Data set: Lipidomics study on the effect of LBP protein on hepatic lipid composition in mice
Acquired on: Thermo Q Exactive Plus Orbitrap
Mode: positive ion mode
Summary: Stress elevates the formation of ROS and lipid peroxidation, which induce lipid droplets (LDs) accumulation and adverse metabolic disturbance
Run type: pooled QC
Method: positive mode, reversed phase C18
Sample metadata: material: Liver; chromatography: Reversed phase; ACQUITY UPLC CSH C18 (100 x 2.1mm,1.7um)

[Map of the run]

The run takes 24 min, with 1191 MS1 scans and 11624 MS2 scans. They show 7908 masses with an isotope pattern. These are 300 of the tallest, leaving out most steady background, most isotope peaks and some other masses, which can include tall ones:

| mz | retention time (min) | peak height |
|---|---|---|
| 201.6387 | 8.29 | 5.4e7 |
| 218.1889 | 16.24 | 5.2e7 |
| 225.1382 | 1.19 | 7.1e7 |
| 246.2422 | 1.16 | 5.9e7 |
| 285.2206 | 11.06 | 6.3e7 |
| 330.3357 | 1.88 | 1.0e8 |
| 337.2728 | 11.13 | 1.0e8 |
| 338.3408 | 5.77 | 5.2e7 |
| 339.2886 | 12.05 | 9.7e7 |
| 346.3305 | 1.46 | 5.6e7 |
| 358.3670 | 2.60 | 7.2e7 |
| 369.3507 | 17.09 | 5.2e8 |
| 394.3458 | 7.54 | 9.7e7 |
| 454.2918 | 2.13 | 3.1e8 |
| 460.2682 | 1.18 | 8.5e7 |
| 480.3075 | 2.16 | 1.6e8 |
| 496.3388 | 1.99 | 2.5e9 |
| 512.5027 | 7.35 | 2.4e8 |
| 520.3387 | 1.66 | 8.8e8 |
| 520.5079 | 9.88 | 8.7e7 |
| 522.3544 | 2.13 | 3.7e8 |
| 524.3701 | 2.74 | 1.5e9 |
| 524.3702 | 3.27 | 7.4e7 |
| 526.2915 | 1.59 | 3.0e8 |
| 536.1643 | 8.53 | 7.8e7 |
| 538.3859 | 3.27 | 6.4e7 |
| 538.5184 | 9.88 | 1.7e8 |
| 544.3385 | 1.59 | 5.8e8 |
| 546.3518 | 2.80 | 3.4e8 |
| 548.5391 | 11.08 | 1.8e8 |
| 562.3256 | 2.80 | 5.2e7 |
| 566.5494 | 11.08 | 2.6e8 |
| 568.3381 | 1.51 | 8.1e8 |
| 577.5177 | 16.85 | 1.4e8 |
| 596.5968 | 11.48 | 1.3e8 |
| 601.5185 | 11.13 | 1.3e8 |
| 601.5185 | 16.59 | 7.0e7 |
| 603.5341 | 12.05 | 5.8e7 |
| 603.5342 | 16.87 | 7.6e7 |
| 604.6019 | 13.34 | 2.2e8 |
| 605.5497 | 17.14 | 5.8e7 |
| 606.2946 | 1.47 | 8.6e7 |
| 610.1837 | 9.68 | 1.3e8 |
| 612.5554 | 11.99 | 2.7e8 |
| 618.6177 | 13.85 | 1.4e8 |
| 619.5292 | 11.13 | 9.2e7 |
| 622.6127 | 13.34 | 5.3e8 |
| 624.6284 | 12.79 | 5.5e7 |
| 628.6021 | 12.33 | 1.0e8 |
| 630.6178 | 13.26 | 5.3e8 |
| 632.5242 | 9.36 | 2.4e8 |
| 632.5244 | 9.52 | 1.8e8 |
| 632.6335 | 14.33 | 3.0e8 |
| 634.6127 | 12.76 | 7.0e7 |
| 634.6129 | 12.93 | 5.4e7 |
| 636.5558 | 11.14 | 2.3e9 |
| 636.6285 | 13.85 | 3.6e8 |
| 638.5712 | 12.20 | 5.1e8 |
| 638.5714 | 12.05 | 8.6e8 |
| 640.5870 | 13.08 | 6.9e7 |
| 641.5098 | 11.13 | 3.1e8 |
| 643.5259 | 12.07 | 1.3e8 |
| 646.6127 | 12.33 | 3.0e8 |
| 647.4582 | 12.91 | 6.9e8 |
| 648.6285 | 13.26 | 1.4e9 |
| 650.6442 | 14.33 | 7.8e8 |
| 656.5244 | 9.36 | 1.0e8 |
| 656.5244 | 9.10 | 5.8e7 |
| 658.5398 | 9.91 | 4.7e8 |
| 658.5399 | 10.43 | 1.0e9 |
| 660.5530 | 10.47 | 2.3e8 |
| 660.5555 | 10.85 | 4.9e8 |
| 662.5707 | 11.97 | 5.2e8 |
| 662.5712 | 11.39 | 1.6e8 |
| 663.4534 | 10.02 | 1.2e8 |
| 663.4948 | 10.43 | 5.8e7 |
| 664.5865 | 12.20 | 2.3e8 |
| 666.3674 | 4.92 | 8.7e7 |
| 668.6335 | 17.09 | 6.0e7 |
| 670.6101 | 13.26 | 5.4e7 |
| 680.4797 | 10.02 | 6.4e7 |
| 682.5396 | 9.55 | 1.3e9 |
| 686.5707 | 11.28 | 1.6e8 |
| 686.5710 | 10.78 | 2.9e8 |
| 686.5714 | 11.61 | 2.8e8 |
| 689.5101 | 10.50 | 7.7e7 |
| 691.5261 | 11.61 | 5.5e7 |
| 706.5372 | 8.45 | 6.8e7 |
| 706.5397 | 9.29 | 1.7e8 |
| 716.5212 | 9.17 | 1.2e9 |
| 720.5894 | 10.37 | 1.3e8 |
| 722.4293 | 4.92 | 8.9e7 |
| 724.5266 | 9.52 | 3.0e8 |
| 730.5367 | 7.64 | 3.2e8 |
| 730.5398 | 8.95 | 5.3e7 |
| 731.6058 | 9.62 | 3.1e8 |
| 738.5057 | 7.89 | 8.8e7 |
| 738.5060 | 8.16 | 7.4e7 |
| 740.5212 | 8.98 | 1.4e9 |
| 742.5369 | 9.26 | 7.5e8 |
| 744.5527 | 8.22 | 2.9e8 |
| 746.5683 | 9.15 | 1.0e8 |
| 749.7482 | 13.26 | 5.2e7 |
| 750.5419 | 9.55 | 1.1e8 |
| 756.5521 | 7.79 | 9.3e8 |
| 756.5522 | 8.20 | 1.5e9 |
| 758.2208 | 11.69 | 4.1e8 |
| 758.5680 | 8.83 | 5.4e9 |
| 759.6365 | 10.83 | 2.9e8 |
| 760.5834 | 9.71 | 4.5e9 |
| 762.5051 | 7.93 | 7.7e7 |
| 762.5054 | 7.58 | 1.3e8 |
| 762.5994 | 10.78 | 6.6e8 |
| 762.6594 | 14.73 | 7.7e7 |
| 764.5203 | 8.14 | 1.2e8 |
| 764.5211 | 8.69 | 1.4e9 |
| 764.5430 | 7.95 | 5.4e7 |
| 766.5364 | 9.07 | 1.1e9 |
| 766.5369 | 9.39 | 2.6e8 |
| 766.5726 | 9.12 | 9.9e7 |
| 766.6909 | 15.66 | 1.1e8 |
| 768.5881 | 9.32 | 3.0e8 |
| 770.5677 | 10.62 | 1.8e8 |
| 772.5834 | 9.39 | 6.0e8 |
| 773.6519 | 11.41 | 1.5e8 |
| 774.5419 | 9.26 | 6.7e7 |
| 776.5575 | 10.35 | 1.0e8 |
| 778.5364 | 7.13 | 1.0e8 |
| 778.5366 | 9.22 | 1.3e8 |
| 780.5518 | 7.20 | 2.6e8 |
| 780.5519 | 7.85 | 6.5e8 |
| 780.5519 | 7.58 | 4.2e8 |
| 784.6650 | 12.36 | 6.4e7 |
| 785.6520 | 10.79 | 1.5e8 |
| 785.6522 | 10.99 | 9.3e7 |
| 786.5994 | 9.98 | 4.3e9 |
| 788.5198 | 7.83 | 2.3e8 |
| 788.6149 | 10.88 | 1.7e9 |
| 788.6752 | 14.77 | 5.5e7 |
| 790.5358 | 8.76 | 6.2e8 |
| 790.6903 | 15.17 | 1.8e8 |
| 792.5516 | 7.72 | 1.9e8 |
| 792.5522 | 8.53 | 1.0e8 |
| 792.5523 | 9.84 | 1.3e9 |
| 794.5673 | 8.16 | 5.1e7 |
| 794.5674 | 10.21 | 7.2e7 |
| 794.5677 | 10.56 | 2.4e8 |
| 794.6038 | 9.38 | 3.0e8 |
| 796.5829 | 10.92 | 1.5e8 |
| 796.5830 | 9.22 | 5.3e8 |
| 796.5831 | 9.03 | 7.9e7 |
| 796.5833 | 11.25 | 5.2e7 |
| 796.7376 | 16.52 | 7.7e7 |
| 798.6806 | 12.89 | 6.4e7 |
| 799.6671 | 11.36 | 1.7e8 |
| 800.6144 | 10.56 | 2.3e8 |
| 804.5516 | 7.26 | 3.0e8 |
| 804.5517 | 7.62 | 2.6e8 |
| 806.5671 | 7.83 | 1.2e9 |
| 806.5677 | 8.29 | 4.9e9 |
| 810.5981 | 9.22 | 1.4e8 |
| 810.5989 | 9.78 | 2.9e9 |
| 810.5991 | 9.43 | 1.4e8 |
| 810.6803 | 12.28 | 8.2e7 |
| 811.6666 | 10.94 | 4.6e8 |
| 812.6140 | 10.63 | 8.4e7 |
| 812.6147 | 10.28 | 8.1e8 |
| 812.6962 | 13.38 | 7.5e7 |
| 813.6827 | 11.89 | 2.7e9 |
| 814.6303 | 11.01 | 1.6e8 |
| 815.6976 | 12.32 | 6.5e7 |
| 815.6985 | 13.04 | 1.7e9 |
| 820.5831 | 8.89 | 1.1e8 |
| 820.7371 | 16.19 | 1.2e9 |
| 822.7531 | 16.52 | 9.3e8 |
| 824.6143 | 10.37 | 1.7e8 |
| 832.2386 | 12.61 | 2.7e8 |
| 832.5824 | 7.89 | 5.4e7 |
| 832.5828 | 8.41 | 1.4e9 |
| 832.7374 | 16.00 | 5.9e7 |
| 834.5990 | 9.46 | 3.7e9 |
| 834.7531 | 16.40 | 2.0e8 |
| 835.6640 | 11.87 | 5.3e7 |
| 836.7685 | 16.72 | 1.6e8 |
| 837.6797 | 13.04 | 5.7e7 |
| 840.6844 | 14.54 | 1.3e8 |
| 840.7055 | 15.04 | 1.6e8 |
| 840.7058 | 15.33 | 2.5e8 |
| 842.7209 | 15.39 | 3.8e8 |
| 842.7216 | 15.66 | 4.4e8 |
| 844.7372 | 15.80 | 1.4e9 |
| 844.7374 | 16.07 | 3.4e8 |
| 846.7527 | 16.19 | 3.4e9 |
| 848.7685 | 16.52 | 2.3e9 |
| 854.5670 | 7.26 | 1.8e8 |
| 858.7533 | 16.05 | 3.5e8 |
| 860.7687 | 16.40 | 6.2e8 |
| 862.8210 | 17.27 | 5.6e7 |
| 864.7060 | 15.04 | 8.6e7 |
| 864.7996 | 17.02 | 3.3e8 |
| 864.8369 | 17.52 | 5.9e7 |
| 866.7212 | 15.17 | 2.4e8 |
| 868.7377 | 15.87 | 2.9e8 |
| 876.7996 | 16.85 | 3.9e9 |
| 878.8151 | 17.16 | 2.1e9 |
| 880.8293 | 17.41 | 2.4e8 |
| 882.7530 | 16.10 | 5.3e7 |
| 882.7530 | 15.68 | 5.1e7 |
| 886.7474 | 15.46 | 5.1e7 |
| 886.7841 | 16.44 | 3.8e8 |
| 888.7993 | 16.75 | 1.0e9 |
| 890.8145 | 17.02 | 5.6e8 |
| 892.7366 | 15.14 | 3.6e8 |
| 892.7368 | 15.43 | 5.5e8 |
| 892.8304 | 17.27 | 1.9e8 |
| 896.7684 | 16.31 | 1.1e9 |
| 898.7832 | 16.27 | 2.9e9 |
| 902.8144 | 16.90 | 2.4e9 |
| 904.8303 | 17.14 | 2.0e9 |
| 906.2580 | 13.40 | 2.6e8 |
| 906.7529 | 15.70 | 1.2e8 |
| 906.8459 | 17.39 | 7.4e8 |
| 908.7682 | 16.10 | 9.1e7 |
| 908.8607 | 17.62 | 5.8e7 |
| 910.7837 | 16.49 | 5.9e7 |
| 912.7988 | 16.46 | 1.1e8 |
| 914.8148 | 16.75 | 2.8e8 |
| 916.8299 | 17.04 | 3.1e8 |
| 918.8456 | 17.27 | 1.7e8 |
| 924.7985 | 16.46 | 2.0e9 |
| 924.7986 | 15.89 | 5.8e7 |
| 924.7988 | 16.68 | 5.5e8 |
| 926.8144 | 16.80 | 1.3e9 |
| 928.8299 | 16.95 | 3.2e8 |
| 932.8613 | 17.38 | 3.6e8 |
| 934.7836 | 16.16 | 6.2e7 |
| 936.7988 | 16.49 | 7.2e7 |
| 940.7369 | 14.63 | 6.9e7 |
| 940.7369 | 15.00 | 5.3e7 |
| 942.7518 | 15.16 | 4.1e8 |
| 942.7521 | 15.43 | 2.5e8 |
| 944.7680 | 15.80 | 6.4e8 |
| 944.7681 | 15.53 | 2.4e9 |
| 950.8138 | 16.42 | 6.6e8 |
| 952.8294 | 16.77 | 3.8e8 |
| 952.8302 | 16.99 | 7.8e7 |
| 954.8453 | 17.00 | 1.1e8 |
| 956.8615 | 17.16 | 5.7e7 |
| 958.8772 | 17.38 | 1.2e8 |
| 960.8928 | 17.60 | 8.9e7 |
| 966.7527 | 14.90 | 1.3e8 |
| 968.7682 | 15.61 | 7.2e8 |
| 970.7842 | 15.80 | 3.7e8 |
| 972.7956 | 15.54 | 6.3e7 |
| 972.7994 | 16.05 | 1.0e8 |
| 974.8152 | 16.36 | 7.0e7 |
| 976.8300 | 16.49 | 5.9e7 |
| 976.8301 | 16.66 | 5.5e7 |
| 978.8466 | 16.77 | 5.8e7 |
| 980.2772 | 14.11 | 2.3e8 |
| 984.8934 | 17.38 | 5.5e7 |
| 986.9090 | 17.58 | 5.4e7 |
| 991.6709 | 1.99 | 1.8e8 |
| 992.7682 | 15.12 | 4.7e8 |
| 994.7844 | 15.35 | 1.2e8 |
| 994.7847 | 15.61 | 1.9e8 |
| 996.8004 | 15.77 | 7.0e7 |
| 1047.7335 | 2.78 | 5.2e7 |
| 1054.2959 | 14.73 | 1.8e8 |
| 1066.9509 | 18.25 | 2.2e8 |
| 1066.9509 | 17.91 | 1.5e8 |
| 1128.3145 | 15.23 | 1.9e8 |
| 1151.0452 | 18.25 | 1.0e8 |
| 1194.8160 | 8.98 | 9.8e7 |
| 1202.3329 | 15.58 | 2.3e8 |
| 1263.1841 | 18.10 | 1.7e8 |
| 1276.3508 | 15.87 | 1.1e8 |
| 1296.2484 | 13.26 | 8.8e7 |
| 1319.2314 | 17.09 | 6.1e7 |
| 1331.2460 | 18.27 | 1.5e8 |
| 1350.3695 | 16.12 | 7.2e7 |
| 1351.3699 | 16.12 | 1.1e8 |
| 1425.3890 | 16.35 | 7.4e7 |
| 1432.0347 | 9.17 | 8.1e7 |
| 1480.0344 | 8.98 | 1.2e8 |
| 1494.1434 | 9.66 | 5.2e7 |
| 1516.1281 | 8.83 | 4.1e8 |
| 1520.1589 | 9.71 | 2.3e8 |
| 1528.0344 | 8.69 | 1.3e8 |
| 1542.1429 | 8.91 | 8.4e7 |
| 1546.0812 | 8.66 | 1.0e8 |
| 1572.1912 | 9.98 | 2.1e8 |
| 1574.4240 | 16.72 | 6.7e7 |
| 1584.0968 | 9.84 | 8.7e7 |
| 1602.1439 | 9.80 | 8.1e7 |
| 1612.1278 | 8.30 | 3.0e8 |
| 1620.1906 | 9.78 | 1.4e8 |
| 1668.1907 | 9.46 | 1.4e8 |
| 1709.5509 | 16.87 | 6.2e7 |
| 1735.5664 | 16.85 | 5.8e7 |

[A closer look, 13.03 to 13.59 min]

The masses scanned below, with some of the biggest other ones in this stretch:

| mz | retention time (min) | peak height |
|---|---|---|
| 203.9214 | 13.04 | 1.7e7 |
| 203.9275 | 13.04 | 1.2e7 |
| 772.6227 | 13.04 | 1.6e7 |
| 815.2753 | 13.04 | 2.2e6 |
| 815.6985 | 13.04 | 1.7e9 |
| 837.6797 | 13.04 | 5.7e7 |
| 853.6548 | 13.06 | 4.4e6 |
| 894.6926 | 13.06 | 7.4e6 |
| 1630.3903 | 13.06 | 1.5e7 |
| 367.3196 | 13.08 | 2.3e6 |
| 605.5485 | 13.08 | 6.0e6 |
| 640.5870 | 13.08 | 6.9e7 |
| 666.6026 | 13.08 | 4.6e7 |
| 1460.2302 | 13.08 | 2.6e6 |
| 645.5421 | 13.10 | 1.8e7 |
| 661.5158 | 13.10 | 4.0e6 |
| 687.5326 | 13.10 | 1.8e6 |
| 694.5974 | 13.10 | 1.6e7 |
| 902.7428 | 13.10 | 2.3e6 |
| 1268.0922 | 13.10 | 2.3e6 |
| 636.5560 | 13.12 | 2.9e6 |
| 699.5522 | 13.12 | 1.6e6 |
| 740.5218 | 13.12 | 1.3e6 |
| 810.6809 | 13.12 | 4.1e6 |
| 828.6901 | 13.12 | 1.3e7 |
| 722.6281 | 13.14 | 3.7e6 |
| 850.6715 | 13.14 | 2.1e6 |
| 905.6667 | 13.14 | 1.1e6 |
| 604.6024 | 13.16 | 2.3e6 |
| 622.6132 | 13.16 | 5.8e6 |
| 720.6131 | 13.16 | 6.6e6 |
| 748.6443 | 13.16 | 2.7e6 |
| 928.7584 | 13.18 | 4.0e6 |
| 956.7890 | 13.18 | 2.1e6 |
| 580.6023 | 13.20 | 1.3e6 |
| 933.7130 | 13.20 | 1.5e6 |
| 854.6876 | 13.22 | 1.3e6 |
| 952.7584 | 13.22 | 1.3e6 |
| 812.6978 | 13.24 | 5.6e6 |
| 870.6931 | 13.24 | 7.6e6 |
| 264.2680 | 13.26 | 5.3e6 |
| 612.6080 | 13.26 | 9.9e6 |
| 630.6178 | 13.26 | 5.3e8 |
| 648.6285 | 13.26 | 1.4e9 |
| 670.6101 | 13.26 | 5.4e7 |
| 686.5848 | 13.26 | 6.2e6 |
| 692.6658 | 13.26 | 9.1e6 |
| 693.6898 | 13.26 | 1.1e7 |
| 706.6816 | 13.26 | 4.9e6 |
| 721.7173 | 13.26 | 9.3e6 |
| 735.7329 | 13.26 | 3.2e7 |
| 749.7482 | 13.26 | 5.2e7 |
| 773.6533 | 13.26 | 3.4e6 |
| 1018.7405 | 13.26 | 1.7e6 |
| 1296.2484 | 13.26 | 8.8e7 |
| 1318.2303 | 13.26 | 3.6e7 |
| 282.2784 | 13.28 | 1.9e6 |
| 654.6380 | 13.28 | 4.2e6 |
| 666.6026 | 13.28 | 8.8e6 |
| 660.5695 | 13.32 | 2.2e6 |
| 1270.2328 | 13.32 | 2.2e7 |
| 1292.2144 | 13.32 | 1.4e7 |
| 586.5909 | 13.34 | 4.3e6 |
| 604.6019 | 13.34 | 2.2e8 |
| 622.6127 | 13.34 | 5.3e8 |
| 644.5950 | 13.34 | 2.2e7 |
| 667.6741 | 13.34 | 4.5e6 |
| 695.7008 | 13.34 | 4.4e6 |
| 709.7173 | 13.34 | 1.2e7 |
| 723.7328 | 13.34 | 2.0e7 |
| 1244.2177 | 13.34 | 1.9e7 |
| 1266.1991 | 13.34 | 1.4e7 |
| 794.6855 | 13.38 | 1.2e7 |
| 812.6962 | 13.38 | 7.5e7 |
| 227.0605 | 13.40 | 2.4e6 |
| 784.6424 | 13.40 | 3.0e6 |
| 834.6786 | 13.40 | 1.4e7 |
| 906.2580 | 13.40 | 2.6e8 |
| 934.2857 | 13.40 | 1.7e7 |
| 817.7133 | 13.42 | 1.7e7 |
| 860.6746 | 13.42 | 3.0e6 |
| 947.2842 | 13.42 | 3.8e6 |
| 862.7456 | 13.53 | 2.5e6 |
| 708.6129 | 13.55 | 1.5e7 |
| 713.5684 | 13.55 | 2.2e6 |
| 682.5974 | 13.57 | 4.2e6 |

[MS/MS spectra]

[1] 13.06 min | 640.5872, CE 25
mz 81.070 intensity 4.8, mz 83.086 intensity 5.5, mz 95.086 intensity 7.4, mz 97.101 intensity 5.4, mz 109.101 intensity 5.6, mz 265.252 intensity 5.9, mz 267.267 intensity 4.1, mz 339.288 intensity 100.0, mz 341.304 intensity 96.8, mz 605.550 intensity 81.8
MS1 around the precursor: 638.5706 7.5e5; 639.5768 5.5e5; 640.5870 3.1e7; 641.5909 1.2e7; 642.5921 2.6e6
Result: [M+NH4]+ of DG 18:0_18:1, C39H74O5 (rule-based lipid annotation). Double-bond positions are not determined.

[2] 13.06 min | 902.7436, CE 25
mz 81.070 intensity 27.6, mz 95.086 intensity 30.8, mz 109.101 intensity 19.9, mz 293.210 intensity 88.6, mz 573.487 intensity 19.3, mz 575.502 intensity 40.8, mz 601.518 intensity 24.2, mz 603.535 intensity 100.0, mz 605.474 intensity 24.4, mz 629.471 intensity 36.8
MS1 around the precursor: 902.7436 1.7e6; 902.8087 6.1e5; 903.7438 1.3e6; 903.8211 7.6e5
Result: Tentative composition C55H100NO8+.

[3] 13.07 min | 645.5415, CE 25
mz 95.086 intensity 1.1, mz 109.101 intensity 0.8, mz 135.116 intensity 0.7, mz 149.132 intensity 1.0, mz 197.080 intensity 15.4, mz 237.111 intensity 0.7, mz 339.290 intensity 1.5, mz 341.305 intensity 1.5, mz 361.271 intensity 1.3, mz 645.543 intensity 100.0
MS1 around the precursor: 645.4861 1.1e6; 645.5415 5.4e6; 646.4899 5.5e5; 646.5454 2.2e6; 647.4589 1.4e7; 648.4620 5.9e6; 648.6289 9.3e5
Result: Comes out with scan 1, and together they fit one molecule, C39H74O5, as [M+NH4]+ there and [M+Na]+ here. That would make the ion C39H74NaO5+.

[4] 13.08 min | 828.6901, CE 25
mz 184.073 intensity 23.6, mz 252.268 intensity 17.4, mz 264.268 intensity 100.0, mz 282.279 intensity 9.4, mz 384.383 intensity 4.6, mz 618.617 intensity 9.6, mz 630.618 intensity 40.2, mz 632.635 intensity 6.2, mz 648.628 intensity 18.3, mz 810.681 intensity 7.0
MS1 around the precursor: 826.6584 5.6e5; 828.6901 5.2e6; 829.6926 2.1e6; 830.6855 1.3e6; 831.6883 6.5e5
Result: Precursor loses C6H12O6 to 648.628. The ion is C48H94NO9+.

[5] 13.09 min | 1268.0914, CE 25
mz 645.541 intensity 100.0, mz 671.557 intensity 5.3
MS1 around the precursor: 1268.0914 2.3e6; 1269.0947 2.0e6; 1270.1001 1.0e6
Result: Appears at about the same time as scan 1, and together they fit one molecule, C39H74O5, as [M+NH4]+ there and [2M+Na]+ here. That would make the ion C78H148NaO10+.

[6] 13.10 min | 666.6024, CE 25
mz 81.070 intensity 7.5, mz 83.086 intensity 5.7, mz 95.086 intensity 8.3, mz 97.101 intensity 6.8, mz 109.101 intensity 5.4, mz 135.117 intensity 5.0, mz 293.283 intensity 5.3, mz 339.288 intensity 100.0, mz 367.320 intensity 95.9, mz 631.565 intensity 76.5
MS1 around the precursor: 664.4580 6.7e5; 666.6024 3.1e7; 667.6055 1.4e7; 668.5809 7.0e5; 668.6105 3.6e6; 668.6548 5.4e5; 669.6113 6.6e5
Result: Fragments are those of a diacylglycerol. Mass fits DG 18:1_20:1, C41H76O5, as [M+NH4]+.

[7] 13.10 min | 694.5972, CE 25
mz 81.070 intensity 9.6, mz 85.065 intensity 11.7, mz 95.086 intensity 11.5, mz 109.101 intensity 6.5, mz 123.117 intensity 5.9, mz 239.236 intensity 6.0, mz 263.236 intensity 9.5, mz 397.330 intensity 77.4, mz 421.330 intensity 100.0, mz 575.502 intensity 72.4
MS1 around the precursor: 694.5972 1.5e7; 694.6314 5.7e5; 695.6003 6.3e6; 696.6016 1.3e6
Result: The ion is C42H80NO6+. Estimated probability 0.98. Likely class: Glycerolipids.

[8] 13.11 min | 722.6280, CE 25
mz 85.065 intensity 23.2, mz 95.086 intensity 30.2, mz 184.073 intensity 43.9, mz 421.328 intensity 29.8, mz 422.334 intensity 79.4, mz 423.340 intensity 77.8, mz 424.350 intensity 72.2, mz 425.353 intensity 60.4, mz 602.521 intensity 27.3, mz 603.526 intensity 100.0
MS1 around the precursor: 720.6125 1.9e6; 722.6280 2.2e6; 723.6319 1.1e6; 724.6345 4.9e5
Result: Small ions: 95.086 C7H11+, 85.065 C5H9O+.

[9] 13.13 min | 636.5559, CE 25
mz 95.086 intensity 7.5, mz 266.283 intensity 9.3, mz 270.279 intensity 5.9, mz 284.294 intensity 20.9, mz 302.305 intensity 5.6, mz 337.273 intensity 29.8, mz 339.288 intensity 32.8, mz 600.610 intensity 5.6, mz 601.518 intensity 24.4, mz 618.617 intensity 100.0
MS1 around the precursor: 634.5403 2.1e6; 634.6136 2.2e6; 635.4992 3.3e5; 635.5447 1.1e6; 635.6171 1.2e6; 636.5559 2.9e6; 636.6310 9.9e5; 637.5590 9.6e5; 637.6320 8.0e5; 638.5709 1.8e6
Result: The fragments point to diacylglycerol: DG 18:1_18:2, C39H70O5, [M+NH4]+.

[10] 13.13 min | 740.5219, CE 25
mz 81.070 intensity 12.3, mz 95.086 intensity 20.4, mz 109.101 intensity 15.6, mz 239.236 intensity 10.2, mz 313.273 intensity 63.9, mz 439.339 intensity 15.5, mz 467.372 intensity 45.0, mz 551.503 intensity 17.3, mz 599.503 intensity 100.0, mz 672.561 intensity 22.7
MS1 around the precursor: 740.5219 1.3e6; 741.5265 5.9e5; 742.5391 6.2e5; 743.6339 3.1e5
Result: The ion is C41H75NO8P+. Estimated probability 0.99.

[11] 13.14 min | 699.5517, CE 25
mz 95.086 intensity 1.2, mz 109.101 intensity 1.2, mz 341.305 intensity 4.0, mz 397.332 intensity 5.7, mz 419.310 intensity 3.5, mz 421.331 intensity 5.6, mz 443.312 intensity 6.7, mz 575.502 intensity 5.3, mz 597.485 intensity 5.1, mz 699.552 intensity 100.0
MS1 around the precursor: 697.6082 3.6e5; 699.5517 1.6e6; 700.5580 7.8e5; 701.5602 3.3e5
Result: The ion is C42H76NaO6+. Estimated probability 0.99. Likely class: Glycerolipids.

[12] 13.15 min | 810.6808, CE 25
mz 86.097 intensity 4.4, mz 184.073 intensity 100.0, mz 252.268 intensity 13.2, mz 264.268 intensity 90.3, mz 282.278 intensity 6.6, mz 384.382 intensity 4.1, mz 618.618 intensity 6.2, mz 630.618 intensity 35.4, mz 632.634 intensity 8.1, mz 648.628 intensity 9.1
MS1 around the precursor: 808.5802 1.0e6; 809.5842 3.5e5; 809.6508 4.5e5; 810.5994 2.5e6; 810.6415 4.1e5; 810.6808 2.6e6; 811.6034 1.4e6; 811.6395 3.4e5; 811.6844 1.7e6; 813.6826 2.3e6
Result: Elutes with scan 4, and the two masses fit one molecule, C48H93NO9, as [M+H]+ there and [M+H-H2O]+ here. From this scan alone: Lipid HexCer 18:1;O2/24:1 (C48H91NO8, [M+H]+), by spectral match.

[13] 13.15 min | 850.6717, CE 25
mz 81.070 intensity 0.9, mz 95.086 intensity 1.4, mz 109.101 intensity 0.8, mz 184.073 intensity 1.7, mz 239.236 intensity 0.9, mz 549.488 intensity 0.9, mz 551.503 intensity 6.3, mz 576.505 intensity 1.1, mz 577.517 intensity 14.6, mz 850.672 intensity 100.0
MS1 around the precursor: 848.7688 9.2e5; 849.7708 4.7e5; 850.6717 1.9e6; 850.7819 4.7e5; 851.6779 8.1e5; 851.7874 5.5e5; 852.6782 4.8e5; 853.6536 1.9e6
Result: Appears at about the same time as scan 4, and the two masses fit one molecule, C48H93NO9, as [M+H]+ there and [M+Na]+ here. Probably HexCer 42:1;O3, C48H93NO9, as [M+Na]+. This ion alone may not settle the call. Estimated probability 0.89.

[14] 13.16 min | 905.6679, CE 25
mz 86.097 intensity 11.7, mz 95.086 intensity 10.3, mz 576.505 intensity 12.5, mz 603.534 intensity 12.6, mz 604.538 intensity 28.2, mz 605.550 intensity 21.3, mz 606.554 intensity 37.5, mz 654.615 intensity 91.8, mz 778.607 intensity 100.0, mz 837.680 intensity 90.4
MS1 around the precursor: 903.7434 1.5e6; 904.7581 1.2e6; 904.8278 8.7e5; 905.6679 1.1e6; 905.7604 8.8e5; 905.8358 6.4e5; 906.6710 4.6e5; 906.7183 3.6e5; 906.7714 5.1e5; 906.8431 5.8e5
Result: Small ions: 95.086 C7H11+, 86.097 C5H12N+. The spectrum may be mixed.

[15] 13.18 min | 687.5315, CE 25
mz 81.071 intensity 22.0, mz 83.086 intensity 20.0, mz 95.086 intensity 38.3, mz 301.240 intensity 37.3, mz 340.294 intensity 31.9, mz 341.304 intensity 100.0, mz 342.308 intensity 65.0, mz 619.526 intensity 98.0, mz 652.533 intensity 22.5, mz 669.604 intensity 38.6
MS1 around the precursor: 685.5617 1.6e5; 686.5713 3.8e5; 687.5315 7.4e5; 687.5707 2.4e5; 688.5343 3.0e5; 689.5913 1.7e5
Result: Comes out with scan 6, and together they fit one molecule, C41H76O5, as [M+NH4]+ there and [M+K]+ here. Without that clue: Small ions: 95.086 C7H11+, 83.086 C6H11+, 81.071 C6H9+.

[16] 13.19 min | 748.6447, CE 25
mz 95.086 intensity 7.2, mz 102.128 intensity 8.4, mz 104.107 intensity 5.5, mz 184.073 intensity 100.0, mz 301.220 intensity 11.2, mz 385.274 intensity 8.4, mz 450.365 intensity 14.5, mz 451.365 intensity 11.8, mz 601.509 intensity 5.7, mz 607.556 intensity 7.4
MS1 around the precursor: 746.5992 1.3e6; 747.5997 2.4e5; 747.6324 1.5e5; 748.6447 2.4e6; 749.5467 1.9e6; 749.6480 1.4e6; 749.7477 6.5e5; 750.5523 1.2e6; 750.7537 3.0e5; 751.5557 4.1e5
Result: Small ions: 104.107 C5H14NO+, 102.128 C6H16N+, 95.086 C7H11+.

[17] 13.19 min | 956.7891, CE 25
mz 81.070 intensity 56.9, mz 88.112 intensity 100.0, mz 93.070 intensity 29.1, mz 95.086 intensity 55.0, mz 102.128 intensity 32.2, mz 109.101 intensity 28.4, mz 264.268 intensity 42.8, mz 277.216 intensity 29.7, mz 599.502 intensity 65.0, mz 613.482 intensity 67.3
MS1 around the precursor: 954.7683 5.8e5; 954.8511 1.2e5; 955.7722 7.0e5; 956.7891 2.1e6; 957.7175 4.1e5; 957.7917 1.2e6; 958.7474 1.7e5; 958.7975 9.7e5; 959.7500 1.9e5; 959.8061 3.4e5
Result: Tentative composition C59H106NO8+. Estimated probability 0.49.

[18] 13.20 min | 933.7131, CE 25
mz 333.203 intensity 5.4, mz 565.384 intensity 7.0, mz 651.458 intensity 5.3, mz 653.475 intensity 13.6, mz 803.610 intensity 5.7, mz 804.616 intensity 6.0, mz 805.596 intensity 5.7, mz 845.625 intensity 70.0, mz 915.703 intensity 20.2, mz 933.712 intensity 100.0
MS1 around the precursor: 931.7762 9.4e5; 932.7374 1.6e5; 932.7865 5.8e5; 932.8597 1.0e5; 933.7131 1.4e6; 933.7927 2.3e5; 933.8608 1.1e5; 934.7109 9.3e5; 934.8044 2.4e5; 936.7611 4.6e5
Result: Tentative composition C57H98NaO8+.

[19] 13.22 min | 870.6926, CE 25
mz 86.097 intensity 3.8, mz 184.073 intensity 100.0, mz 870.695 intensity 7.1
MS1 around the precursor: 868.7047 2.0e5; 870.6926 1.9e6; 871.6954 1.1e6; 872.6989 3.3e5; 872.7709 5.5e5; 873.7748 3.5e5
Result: Likely formula C50H96NO8P ([M+H]+, ion C50H97NO8P+). Estimated probability 0.98. Likely class: Glycerophospholipids.

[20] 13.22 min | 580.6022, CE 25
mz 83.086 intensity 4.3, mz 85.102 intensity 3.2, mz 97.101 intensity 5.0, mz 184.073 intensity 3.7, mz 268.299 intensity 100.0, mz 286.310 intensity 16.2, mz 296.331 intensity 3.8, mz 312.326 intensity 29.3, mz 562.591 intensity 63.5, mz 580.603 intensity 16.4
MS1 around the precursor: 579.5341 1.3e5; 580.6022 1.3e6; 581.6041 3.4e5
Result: Likely formula C38H77NO2 ([M+H]+, ion C38H78NO2+).

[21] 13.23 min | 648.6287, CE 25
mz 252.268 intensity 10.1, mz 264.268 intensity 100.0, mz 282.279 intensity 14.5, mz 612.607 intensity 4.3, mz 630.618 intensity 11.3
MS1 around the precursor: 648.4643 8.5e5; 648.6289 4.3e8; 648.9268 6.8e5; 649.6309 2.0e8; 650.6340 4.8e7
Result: Lipid: Cer 18:1;O2/24:1 (C42H81NO3, [M+H]+). Double-bond positions are not determined.

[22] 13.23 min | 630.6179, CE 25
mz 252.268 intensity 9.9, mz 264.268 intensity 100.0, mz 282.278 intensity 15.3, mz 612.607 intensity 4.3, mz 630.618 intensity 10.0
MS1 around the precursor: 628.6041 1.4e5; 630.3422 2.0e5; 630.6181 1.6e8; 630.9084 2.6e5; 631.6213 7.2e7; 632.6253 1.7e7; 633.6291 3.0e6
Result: Appears at about the same time as scan 21, whose fragments include this mass, so it may be a piece broken off in the ion source. From this scan alone: The ion is C42H80NO2+.

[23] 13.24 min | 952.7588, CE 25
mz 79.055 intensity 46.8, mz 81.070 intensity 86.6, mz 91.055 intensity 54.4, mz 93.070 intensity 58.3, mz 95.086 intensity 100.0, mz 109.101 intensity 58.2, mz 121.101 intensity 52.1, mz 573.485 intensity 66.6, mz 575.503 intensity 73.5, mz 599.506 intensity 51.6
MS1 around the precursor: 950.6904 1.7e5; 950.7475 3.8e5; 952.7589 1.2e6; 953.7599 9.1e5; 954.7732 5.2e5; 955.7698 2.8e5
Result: Small ions: 109.101 C8H13+, 95.086 C7H11+, 93.070 C7H9+, 91.055 C7H7+, 81.070 C6H9+.

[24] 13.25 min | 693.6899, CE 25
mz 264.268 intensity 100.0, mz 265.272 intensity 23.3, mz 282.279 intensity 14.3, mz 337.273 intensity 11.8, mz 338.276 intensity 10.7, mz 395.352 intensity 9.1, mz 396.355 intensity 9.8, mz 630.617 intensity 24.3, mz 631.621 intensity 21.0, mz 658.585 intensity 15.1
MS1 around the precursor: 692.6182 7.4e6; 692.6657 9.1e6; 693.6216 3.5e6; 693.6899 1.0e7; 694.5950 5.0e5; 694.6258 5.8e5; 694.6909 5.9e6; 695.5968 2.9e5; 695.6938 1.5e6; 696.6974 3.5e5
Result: Tentatively the lipid Cer 44:2;O2 (C44H85NO3, [M+NH4]+). Estimated probability 0.63.

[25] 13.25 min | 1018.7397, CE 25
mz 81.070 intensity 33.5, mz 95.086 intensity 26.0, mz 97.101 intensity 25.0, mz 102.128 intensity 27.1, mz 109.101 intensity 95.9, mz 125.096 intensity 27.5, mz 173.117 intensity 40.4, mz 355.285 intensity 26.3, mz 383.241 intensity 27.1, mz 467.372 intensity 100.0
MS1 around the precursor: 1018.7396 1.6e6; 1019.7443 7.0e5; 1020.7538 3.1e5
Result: Small ions: 109.101 C8H13+, 102.128 C6H16N+, 97.101 C7H13+, 95.086 C7H11+, 81.070 C6H9+.

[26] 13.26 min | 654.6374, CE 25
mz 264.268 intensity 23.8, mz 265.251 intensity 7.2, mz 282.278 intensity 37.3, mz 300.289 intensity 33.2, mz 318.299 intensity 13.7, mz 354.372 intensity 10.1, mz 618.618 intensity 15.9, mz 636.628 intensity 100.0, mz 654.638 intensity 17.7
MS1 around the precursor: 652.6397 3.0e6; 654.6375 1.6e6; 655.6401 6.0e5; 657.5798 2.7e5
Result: Precursor loses H2O to 636.628, 2 H2O to 618.618. Probably Cer 41:0;O3, C41H83NO4, as [M+H]+.

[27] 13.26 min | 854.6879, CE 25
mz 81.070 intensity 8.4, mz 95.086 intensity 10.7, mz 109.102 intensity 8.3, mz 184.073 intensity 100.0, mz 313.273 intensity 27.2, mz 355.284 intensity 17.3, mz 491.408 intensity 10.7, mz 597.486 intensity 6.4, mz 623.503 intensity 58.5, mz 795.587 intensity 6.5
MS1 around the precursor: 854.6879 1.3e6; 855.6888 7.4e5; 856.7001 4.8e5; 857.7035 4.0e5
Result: Tentatively the lipid PC O-42:4 (C50H94NO7P, [M+H]+). The selected precursor is its M+2 isotope peak. Estimated probability 0.69.

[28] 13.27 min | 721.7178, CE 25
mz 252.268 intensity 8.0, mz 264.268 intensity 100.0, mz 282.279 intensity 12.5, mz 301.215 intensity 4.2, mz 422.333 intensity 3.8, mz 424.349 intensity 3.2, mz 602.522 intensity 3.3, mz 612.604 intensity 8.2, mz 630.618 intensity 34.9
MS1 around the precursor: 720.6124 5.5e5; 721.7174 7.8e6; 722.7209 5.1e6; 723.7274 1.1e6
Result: Tentative composition C46H93N2O3+. Estimated probability 0.57.

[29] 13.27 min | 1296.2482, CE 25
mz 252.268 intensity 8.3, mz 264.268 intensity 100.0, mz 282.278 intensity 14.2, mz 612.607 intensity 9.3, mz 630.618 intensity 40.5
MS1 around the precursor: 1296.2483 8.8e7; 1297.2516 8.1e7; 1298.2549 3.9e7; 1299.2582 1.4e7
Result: Appears at about the same time as scan 21, and together they fit one molecule, C42H81NO3, as [M+H]+ there and [2M+H]+ here. The ion is then C84H163N2O6+.

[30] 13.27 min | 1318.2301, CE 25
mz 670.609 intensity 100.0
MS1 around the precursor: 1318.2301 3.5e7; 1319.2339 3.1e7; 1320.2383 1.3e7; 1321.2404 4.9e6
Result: Appears at about the same time as scan 21, and together they fit one molecule, C42H81NO3, as [M+H]+ there and [2M+Na]+ here. So this ion is probably C84H162N2NaO6+.

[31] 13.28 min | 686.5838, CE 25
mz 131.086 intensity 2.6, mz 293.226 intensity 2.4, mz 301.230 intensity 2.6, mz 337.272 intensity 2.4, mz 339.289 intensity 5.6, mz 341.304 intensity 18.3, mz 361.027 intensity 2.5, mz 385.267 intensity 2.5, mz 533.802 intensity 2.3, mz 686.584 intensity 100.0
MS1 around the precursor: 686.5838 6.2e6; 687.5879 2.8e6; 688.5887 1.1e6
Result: Appears at about the same time as scan 21, and together they fit one molecule, C42H81NO3, as [M+H]+ there and [M+K]+ here. So this ion is probably C42H81KNO3+.

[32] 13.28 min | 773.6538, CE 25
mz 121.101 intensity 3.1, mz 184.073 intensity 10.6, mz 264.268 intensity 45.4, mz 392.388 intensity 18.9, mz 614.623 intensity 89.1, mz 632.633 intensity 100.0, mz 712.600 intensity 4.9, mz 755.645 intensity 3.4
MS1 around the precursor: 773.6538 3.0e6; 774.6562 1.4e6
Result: The ion is C44H90N2O6P+. Estimated probability 1.00. Likely class: Organic phosphoric acids and derivatives.

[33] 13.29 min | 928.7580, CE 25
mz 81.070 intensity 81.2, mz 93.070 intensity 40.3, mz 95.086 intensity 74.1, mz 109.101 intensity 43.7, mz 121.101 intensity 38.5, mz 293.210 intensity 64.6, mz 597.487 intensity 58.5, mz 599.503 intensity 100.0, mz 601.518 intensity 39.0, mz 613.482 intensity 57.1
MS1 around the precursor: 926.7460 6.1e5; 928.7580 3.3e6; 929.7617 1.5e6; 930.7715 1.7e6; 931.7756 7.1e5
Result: Tentative composition C57H102NO8+. Estimated probability 0.84. Likely class: Glycerolipids.

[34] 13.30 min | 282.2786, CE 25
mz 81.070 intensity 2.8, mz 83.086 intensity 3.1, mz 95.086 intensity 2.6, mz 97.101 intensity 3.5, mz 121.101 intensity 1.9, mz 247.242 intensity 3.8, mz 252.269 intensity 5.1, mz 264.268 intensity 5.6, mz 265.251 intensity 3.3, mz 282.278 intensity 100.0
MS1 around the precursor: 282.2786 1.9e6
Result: The ion is C18H36NO+. Estimated probability 1.00.

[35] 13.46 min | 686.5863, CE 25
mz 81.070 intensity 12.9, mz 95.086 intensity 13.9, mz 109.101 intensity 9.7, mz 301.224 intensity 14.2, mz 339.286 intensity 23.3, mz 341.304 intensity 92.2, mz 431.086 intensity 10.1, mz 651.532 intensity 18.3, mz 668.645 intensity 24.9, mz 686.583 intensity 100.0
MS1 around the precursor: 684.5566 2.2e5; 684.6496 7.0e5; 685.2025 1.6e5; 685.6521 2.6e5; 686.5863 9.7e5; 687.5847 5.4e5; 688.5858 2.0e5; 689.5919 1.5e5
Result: This mass peaks at the same time as that of scan 21, and together they fit one molecule, C42H81NO3, as [M+H]+ there and [M+K]+ here. Without that clue: Small ions: 109.101 C8H13+, 95.086 C7H11+, 81.070 C6H9+.

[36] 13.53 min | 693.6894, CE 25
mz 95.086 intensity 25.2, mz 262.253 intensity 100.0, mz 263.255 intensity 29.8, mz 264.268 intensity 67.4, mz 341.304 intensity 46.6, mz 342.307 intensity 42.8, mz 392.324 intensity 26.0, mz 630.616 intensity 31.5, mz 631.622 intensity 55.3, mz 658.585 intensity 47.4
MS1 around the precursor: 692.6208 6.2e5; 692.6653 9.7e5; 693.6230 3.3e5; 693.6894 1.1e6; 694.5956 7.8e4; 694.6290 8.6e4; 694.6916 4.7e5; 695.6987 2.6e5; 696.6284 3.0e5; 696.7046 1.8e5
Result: Small ions: 95.086 C7H11+.

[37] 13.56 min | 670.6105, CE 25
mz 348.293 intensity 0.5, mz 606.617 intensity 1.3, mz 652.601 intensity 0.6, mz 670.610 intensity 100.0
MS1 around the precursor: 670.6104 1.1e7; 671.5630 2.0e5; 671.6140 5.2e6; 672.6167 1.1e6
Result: This mass peaks at the same time as that of scan 21, and together they fit one molecule, C42H81NO3, as [M+H]+ there and [M+Na]+ here. The ion is then C42H81NNaO3+.

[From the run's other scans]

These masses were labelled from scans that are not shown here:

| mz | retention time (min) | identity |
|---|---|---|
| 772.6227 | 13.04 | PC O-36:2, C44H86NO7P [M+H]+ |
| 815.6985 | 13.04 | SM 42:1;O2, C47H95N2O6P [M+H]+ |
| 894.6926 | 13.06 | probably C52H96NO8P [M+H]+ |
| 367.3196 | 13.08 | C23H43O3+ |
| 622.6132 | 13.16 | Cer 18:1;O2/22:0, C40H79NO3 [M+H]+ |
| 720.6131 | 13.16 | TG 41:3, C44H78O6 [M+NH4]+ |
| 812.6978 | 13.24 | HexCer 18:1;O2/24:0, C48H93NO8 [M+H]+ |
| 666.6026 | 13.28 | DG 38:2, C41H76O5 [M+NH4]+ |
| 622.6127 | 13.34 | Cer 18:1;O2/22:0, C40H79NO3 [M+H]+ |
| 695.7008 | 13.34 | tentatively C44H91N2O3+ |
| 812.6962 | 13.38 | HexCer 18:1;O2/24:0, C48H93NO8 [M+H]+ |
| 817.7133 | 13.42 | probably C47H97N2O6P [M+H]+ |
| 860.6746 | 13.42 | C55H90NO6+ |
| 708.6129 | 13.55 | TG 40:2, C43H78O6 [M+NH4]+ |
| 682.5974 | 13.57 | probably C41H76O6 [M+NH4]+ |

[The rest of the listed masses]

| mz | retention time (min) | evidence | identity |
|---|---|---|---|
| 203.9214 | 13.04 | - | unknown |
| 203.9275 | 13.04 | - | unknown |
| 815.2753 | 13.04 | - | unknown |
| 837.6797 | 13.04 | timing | probably [M+Na]+ of the molecule that gives 815.6985 (SM 42:1;O2) |
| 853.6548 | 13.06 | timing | probably [M+K]+ of the molecule that gives 815.6985 (SM 42:1;O2) |
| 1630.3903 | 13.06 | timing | probably [2M+H]+ of the molecule that gives 815.6985 (SM 42:1;O2) |
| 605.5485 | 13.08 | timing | probably [M+H-H2O]+ of the molecule that gives 640.5870 (DG 18:0_18:1) |
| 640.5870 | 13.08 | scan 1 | DG 18:0_18:1, C39H74O5 [M+NH4]+ |
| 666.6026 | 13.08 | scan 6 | DG 18:1_20:1, C41H76O5 [M+NH4]+ |
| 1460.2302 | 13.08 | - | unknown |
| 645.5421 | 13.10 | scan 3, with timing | probably [M+Na]+ of the molecule that gives 640.5870 (DG 18:0_18:1) |
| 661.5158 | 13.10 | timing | probably [M+K]+ of the molecule that gives 640.5870 (DG 18:0_18:1) |
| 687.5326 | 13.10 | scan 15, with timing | probably [M+K]+ of the molecule that gives 666.6026 (DG 18:1_20:1) |
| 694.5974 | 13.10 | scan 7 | C42H80NO6+ |
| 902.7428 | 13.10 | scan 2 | tentatively C55H100NO8+ |
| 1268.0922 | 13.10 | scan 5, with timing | probably [2M+Na]+ of the molecule that gives 640.5870 (DG 18:0_18:1) |
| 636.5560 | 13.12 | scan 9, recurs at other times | DG 18:1_18:2, C39H70O5 [M+NH4]+ (perhaps background, or a peak's tail) |
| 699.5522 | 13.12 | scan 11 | C42H76NaO6+ |
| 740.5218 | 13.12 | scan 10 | C41H75NO8P+ |
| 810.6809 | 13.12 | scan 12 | putatively HexCer 18:1;O2/24:1, C48H91NO8 [M+H]+ |
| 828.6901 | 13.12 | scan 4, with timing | probably [M+H]+ of the molecule that gives 850.6715 (likely HexCer 42:1;O3) |
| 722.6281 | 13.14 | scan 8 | unknown |
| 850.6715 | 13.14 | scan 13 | likely HexCer 42:1;O3, C48H93NO9 [M+Na]+ |
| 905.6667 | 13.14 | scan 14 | unknown |
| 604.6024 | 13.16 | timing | probably [M+H-H2O]+ of the molecule that gives 622.6132 (Cer 18:1;O2/22:0) |
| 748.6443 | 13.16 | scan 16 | unknown |
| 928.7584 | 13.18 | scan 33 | tentatively C57H102NO8+ |
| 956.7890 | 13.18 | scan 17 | tentatively C59H106NO8+ |
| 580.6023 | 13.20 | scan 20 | probably C38H77NO2 [M+H]+ |
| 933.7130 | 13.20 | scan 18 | tentatively C57H98NaO8+ |
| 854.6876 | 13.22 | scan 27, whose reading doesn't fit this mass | unknown |
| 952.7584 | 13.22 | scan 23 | unknown |
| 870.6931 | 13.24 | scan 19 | probably C50H96NO8P [M+H]+ |
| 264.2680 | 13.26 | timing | probably an in-source fragment of the molecule that gives 721.7173 (tentatively C46H93N2O3+) |
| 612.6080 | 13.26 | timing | probably [M+H-2H2O]+ of the molecule that gives 648.6285 (Cer 18:1;O2/24:1) |
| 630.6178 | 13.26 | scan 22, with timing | C42H80NO2+, probably an in-source fragment of the molecule that gives 648.6285 (Cer 18:1;O2/24:1) |
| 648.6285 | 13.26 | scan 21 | Cer 18:1;O2/24:1, C42H81NO3 [M+H]+ |
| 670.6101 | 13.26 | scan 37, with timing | probably [M+Na]+ of the molecule that gives 648.6285 (Cer 18:1;O2/24:1) |
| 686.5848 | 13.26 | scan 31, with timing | probably [M+K]+ of the molecule that gives 648.6285 (Cer 18:1;O2/24:1) |
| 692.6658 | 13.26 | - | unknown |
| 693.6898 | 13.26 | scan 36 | unknown |
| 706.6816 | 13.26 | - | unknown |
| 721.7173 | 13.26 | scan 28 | tentatively C46H93N2O3+ |
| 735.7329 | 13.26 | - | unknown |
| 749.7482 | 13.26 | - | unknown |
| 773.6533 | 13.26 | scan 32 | C44H90N2O6P+ |
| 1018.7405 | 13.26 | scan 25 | unknown |
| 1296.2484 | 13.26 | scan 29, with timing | probably [2M+H]+ of the molecule that gives 648.6285 (Cer 18:1;O2/24:1) |
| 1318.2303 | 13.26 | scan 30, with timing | probably [2M+Na]+ of the molecule that gives 648.6285 (Cer 18:1;O2/24:1) |
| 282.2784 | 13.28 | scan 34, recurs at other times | C18H36NO+ (perhaps background, or a peak's tail) |
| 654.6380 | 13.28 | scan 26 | likely Cer 41:0;O3, C41H83NO4 [M+H]+ |
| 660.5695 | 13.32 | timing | probably [M+K]+ of the molecule that gives 622.6127 (Cer 18:1;O2/22:0) |
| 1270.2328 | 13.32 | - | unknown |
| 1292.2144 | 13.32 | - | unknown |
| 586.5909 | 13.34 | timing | probably [M+H-2H2O]+ of the molecule that gives 622.6127 (Cer 18:1;O2/22:0) |
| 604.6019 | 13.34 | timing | probably [M+H-H2O]+ of the molecule that gives 622.6127 (Cer 18:1;O2/22:0) |
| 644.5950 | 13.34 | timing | probably [M+Na]+ of the molecule that gives 622.6127 (Cer 18:1;O2/22:0) |
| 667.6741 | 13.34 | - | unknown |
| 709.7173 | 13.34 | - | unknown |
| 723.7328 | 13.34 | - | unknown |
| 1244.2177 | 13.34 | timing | probably [2M+H]+ of the molecule that gives 622.6127 (Cer 18:1;O2/22:0) |
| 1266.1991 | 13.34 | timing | probably [2M+Na]+ of the molecule that gives 622.6127 (Cer 18:1;O2/22:0) |
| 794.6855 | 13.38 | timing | probably [M+H-H2O]+ of the molecule that gives 812.6962 (HexCer 18:1;O2/24:0) |
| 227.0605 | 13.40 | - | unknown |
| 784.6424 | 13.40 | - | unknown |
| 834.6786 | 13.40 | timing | probably [M+Na]+ of the molecule that gives 812.6962 (HexCer 18:1;O2/24:0) |
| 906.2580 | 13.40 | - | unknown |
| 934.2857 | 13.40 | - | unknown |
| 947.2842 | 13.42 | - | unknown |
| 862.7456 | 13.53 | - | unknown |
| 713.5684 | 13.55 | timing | probably [M+Na]+ of the molecule that gives 708.6129 (TG 40:2) |

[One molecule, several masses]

- At 13.04 min, 4 masses probably come from one molecule, SM 42:1;O2 (C47H95N2O6P): 815.6985 [M+H]+, 837.6797 [M+Na]+, 853.6548 [M+K]+ and 1630.3903 [2M+H]+.
- At 13.08 min, 5 masses probably come from one molecule, DG 18:0_18:1 (C39H74O5): 640.5870 [M+NH4]+, 645.5421 [M+Na]+, 661.5158 [M+K]+, 605.5485 [M+H-H2O]+ and 1268.0922 [2M+Na]+.
- At 13.08 min, 2 masses probably come from one molecule, DG 18:1_20:1 (C41H76O5): 666.6026 [M+NH4]+ and 687.5326 [M+K]+.
- At 13.14 min, 2 masses probably come from one molecule, likely HexCer 42:1;O3 (C48H93NO9): 850.6715 [M+Na]+ and 828.6901 [M+H]+.
- At 13.16 min, 2 masses probably come from one molecule, Cer 18:1;O2/22:0 (C40H79NO3): 622.6132 [M+H]+ and 604.6024 [M+H-H2O]+.
- At 13.26 min, 7 masses probably come from one molecule, Cer 18:1;O2/24:1 (C42H81NO3): 648.6285 [M+H]+, 670.6101 [M+Na]+, 686.5848 [M+K]+, 612.6080 [M+H-2H2O]+, 1296.2484 [2M+H]+, 1318.2303 [2M+Na]+ and 630.6178 fragment.
- At 13.34 min, 7 masses probably come from one molecule, Cer 18:1;O2/22:0 (C40H79NO3): 622.6127 [M+H]+, 644.5950 [M+Na]+, 660.5695 [M+K]+, 604.6019 [M+H-H2O]+, 586.5909 [M+H-2H2O]+, 1244.2177 [2M+H]+ and 1266.1991 [2M+Na]+.
- At 13.38 min, 3 masses probably come from one molecule, HexCer 18:1;O2/24:0 (C48H93NO8): 812.6962 [M+H]+, 834.6786 [M+Na]+ and 794.6855 [M+H-H2O]+.
- At 13.55 min, 2 masses probably come from one molecule, TG 40:2 (C43H78O6): 708.6129 [M+NH4]+ and 713.5684 [M+Na]+.